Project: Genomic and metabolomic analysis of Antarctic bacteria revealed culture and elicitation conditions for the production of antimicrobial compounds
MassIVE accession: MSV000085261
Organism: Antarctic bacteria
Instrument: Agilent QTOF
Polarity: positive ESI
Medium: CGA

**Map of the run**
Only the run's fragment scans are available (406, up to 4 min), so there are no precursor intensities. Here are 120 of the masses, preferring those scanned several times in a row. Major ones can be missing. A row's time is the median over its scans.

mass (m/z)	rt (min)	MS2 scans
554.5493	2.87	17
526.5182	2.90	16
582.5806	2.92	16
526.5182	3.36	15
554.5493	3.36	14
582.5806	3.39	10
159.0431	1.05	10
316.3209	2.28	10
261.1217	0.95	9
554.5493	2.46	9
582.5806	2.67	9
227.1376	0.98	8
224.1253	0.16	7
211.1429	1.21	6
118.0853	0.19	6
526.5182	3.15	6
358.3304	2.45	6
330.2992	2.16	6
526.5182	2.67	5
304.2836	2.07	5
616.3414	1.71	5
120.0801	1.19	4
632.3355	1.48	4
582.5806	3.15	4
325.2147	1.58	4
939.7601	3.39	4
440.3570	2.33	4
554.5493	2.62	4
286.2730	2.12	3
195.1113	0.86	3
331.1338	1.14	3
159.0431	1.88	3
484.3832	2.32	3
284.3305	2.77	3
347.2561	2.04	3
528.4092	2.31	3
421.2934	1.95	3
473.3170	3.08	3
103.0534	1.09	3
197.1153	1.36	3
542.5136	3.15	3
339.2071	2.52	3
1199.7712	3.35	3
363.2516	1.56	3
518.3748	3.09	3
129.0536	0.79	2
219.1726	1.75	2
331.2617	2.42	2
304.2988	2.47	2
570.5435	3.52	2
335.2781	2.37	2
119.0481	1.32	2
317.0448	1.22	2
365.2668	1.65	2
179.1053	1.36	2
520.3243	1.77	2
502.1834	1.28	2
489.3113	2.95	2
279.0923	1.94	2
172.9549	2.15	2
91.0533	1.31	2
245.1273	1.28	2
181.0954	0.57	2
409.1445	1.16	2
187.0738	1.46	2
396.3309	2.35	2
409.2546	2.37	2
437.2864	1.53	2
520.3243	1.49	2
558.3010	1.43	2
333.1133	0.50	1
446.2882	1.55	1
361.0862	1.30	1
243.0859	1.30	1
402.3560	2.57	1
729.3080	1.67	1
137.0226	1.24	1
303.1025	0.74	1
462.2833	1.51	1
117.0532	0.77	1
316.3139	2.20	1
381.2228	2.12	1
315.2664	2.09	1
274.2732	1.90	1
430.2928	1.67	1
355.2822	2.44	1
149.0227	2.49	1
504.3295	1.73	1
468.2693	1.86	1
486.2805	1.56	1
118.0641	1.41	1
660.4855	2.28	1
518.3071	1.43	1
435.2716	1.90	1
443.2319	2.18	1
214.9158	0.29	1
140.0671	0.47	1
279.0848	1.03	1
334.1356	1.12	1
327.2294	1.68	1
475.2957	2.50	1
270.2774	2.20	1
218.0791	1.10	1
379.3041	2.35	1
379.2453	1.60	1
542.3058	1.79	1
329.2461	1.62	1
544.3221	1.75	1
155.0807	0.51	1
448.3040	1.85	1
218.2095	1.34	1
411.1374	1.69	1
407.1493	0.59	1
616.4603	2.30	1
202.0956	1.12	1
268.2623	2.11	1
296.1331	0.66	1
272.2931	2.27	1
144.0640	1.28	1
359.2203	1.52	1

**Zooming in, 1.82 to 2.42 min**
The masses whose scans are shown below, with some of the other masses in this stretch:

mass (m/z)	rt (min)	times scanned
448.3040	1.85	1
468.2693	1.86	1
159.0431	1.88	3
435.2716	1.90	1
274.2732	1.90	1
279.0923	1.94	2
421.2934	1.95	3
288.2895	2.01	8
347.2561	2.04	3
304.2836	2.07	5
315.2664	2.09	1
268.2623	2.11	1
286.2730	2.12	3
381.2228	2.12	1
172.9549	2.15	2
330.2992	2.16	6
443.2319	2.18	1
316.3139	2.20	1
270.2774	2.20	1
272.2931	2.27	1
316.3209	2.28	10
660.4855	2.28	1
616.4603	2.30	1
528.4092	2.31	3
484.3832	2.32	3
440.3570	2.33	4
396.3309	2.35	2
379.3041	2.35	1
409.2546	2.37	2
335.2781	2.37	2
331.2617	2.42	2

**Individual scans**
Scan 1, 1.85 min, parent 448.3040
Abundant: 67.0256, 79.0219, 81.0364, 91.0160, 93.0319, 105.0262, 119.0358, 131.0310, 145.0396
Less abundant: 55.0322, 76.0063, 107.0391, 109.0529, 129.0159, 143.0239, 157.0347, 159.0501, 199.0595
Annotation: The ion is C26H42NO5+. A better scan would help confirm this. Some main peaks are unassigned, so the spectrum may be mixed.

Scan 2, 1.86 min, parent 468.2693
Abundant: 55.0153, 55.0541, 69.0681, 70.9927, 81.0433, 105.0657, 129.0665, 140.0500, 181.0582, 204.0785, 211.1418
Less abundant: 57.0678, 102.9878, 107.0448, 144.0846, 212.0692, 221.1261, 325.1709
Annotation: Tentative composition C26H39NNaO5+. This ion alone may not settle the call. Confidence 0.77.
Annotated peaks: m/z 140.0500 C10H6N+ | m/z 107.0448 C5H8NaO+ | m/z 69.0681 C5H9+ | m/z 55.0541 C4H7+ | m/z 55.0153 CH4NaO+

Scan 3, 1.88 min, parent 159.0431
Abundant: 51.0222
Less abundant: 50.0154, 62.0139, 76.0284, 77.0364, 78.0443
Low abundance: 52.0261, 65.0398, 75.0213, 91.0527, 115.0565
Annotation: The ion is C10H7O2+. Confidence 1.00.
Annotated peaks: m/z 51.0222 C4H3+

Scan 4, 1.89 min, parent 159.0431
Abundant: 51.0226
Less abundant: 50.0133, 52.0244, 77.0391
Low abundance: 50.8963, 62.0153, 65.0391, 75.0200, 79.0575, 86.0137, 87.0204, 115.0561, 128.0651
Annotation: The ion is C10H7O2+. Confidence 1.00.
Annotated peaks: m/z 77.0391 C6H5+ (C4H2O2 lost) | m/z 51.0226 C4H3+

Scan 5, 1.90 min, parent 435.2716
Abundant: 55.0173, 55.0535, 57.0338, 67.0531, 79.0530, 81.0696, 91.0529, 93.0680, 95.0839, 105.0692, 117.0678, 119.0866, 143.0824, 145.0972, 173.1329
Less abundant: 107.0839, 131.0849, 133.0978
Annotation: Tentative composition C25H39O6+. Confidence 0.81.
Annotated peaks: m/z 173.1329 C13H17+ | m/z 131.0849 C10H11+ | m/z 119.0866 C9H11+ | m/z 107.0839 C8H11+ | m/z 105.0692 C8H9+ | m/z 95.0839 C7H11+ | m/z 93.0680 C7H9+ | m/z 91.0529 C7H7+ | m/z 81.0696 C6H9+ | m/z 79.0530 C6H7+ | m/z 67.0531 C5H7+ | m/z 57.0338 C3H5O+ | m/z 55.0535 C4H7+ | m/z 55.0173 C3H3O+

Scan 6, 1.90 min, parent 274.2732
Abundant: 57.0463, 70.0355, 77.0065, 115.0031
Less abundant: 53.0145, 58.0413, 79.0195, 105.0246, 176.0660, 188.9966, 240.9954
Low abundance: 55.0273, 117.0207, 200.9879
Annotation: Tentative composition C16H36NO2+. A better scan would help confirm this. Some main peaks are unassigned, so the spectrum may be mixed.

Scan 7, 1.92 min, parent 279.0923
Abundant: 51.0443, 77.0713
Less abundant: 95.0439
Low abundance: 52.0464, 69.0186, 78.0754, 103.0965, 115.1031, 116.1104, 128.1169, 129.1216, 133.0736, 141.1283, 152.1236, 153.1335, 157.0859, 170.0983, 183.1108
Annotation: Tentative composition C8H15N4O7+. Confidence 0.78.
Annotated peaks: m/z 128.1169 C6H14N3+ | m/z 77.0713 C2H9N2O+

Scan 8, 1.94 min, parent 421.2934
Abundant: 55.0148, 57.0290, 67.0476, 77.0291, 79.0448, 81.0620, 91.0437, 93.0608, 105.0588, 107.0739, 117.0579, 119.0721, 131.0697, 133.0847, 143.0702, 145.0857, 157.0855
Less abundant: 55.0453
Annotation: The ion is C25H41O5+. A better scan would help confirm this. Some main peaks are unassigned, so the spectrum may be mixed.

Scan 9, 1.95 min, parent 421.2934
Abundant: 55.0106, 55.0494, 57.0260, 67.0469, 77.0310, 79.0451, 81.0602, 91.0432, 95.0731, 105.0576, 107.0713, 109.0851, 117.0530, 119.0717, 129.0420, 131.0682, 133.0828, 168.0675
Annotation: The ion is C25H41O5+. A better scan would help confirm this. Some main peaks are unassigned, so the spectrum may be mixed.

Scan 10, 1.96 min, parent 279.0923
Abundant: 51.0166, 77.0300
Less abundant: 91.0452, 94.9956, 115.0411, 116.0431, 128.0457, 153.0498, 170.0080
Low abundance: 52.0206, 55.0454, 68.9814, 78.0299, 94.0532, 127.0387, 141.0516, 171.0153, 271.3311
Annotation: Tentative composition C8H15N4O7+. A better scan would help confirm this. Some main peaks are unassigned, so the spectrum may be mixed.

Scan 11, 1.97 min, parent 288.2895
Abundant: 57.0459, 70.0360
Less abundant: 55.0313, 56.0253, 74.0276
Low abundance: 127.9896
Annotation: The ion is C17H38NO2+. A better scan would help confirm this. Some main peaks are unassigned, so the spectrum may be mixed.

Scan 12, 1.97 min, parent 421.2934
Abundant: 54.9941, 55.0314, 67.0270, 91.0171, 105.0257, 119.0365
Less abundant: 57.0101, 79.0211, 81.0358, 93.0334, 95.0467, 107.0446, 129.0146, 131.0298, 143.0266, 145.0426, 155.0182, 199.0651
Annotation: The ion is C25H41O5+. A better scan would help confirm this. Some main peaks are unassigned, so the spectrum may be mixed.

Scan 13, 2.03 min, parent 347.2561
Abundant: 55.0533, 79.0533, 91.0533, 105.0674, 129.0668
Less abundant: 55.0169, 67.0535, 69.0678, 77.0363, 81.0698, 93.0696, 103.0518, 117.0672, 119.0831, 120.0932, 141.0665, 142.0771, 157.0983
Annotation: Ion C22H35O3+, likely [M+H]+ of C22H34O3; structure open. Some main peaks are unassigned, so the spectrum may be mixed.

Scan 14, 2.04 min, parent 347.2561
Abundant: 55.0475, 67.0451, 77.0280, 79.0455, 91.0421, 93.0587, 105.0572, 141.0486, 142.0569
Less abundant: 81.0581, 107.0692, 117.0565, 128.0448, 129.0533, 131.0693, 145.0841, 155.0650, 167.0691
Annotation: The ion is C22H35O3+. A better scan would help confirm this. Some main peaks are unassigned, so the spectrum may be mixed.

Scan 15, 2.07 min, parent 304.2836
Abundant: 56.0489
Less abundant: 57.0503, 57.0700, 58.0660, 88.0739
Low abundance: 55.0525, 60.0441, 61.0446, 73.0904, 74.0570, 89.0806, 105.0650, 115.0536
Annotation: Ion C17H38NO3+, likely [M+H]+ of C17H37NO3; structure open. Confidence 0.75.
Annotated peaks: m/z 88.0739 C4H10NO+ | m/z 60.0441 C2H6NO+ | m/z 58.0660 C3H8N+ | m/z 57.0700 C4H9+ | m/z 56.0489 C3H6N+ | m/z 55.0525 C4H7+
Ranked candidates for C17H37NO3 [M+H]+: N,N-bis(2-hydroxyethyl)tridecan-1-amine oxide, CCCCCCCCCCCCC[N+]([O-])(CCO)CCO, p=0.12 | CCCCCCCCCCCC[N+]([O-])(CCO)CCCO (in silico), p=0.03 | other, p=0.85

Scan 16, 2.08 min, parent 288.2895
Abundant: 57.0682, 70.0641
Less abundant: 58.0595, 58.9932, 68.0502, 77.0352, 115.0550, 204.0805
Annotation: The ion is C17H38NO2+. Confidence 0.99. Likely class: Fatty Acyls.
Annotated peaks: m/z 57.0682 C4H9+

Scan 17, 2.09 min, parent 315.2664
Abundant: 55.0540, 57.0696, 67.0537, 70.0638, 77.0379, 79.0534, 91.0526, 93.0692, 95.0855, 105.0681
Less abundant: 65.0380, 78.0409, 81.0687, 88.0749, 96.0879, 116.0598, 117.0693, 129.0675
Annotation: Small ions: 95.0855 C7H11+, 88.0749 C4H10NO+, 70.0638 C4H8N+, 57.0696 C4H9+, 55.0540 C4H7+.

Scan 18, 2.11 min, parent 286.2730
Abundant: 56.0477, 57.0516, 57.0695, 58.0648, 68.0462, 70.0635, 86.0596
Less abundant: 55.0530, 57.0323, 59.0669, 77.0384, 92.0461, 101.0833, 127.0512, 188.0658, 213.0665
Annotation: The ion is C17H36NO2+. Confidence 1.00.
Annotated peaks: m/z 86.0596 C4H8NO+ | m/z 77.0384 C6H5+ | m/z 70.0635 C4H8N+ | m/z 58.0648 C3H8N+ | m/z 57.0695 C4H9+ | m/z 57.0323 C3H5O+ | m/z 56.0477 C3H6N+ | m/z 55.0530 C4H7+

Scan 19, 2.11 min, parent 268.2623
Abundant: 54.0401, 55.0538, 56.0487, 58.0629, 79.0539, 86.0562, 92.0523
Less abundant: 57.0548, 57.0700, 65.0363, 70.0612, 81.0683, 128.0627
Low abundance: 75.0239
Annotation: Ion C17H34NO+, likely [M+H]+ of C17H33NO; structure open. Some main peaks are unassigned, so the spectrum may be mixed.

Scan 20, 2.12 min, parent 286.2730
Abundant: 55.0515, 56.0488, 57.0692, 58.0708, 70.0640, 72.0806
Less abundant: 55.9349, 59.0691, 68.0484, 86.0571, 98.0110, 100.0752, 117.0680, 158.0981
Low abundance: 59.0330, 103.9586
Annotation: The ion is C17H36NO2+. Confidence 1.00.
Annotated peaks: m/z 100.0752 C5H10NO+ | m/z 72.0806 C4H10N+ | m/z 70.0640 C4H8N+ | m/z 68.0484 C4H6N+ | m/z 57.0692 C4H9+ | m/z 56.0488 C3H6N+

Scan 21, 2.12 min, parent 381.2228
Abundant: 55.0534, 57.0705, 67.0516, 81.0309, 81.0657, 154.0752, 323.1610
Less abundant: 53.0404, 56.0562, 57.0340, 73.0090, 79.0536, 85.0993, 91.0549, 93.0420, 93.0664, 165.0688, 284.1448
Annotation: Small ions: 85.0993 C6H13+, 57.0705 C4H9+, 57.0340 C3H5O+, 55.0534 C4H7+.

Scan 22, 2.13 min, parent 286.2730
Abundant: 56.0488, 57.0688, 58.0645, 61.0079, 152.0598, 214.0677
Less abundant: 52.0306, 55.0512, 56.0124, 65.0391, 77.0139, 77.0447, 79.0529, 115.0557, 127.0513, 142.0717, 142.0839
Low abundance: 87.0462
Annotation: Ion C17H36NO2+, likely [M+H]+ of C17H35NO2; structure open. Confidence 0.72.
Annotated peaks: m/z 79.0529 C6H7+ | m/z 65.0391 C5H5+ | m/z 58.0645 C3H8N+ | m/z 57.0688 C4H9+ | m/z 56.0488 C3H6N+ | m/z 56.0124 C2H2NO+

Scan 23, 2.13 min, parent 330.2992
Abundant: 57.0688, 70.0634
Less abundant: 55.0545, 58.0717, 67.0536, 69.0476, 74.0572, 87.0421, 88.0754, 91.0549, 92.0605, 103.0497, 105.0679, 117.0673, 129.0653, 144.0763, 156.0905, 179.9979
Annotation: Tentative composition C19H40NO3+. Confidence 0.87.
Annotated peaks: m/z 91.0549 C7H7+ | m/z 87.0421 C4H7O2+ | m/z 67.0536 C5H7+ | m/z 57.0688 C4H9+ | m/z 55.0545 C4H7+

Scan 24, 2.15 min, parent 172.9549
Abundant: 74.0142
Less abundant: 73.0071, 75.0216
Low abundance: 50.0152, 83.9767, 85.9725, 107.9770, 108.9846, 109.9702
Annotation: Likely inorganic or metal-containing ion. A better scan would help confirm this. Confidence 0.77.

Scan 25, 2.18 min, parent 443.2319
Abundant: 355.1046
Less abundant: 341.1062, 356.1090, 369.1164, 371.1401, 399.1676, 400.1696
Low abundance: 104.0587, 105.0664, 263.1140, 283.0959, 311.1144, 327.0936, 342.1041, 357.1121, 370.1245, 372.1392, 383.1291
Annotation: The ion is C28H31N2O3+. Some main peaks are unassigned, so the spectrum may be mixed.

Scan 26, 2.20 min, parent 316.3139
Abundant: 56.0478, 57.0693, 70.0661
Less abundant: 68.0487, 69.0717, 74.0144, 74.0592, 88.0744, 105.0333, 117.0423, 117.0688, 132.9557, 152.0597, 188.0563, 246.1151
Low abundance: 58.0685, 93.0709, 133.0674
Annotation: Small ions: 93.0709 C7H9+, 88.0744 C4H10NO+, 74.0592 C3H8NO+, 70.0661 C4H8N+, 57.0693 C4H9+, 56.0478 C3H6N+.

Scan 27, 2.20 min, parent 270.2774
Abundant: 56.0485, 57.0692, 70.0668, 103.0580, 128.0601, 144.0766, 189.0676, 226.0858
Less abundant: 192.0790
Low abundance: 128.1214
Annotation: The ion is C17H36NO+. A better scan would help confirm this. Some main peaks are unassigned, so the spectrum may be mixed.

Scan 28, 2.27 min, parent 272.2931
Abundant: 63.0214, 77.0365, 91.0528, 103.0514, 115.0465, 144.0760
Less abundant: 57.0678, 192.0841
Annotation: Tentative composition C17H38NO+. A better scan would help confirm this. Some main peaks are unassigned, so the spectrum may be mixed.

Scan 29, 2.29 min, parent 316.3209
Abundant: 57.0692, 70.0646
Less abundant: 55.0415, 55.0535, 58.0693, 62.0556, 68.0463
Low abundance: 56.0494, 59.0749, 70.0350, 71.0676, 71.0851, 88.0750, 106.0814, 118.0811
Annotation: Tentatively 2-[2-hydroxyethyl(pentadecyl)amino]ethanol, CCCCCCCCCCCCCCCN(CCO)CCO or a related isomer (C19H41NO2, [M+H]+). Confidence 0.55. Likely class: Organonitrogen compounds.
Annotated peaks: m/z 88.0750 C4H10NO+ | m/z 70.0646 C4H8N+ | m/z 57.0692 C4H9+ | m/z 55.0535 C4H7+

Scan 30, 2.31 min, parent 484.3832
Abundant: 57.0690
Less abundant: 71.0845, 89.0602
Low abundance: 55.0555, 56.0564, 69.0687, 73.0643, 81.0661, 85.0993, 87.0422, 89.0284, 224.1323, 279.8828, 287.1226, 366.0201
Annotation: Ion C24H54NO8+, likely [M+NH4]+ of C24H50O8; structure open. Confidence 0.91. Likely class: Organooxygen compounds.
Annotated peaks: m/z 89.0602 C4H9O2+ | m/z 85.0993 C6H13+ | m/z 71.0845 C5H11+ | m/z 69.0687 C5H9+ | m/z 57.0690 C4H9+ | m/z 55.0555 C4H7+
Ranked candidates for C24H50O8 [M+NH4]+: CCCCCCCCCCOCCOCCOCCOCCOCCOCCOCCO, p=0.50 | CC(C)CCCCCCCOCCOCCOCCOCCOCCOCCOCCO, p=0.05 | CCCCCCCCOCCOCCOCCOCCOCCOCCOCCOCC, p=0.04 | other, p=0.41

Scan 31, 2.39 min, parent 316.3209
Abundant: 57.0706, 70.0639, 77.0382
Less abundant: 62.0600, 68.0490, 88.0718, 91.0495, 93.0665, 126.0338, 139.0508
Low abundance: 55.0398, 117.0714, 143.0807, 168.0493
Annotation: The ion is C19H42NO2+. Confidence 1.00. Likely class: Fatty Acyls.
Annotated peaks: m/z 57.0706 C4H9+

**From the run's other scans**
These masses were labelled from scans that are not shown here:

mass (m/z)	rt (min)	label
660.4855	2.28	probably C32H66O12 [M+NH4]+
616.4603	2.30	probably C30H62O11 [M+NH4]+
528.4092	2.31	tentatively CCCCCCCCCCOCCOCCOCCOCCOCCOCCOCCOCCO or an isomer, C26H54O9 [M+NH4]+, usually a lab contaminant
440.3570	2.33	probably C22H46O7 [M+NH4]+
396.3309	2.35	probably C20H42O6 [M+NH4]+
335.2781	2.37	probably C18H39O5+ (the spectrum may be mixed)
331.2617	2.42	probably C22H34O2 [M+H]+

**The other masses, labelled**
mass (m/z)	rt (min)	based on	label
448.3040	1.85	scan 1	probably C26H42NO5+ (the spectrum may be mixed)
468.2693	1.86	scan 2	tentatively C26H39NNaO5+
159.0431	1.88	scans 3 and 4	C10H7O2+
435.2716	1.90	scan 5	tentatively C25H39O6+
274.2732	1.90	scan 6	tentatively C16H36NO2+ (the spectrum may be mixed)
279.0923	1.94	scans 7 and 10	tentatively C8H15N4O7+
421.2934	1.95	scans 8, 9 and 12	probably C25H41O5+ (the spectrum may be mixed)
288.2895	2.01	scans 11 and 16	probably C17H38NO2+ (the spectrum may be mixed)
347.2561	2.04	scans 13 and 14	probably C22H34O3 [M+H]+ (the spectrum may be mixed)
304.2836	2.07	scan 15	probably C17H37NO3 [M+H]+
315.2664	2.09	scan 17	unassigned
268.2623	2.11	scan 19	probably C17H33NO [M+H]+ (the spectrum may be mixed)
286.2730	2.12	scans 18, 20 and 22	probably C17H35NO2 [M+H]+
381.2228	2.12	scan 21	unassigned
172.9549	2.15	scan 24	probably an inorganic or metal-containing ion
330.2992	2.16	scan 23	tentatively C19H40NO3+
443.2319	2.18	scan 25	probably C28H31N2O3+ (the spectrum may be mixed)
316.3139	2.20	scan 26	unassigned
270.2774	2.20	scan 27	probably C17H36NO+ (the spectrum may be mixed)
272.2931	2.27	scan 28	tentatively C17H38NO+ (the spectrum may be mixed)
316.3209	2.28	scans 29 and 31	tentatively 2-[2-hydroxyethyl(pentadecyl)amino]ethanol or an isomer, C19H41NO2 [M+H]+, usually a lab contaminant
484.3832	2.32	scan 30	probably C24H50O8 [M+NH4]+
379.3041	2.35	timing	probably [M+H]+ of the molecule that gives 396.3309 (C20H42O6)
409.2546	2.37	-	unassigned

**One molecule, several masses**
- At 2.35 min, 2 masses probably come from one molecule, C20H42O6: 396.3309 [M+NH4]+ and 379.3041 [M+H]+.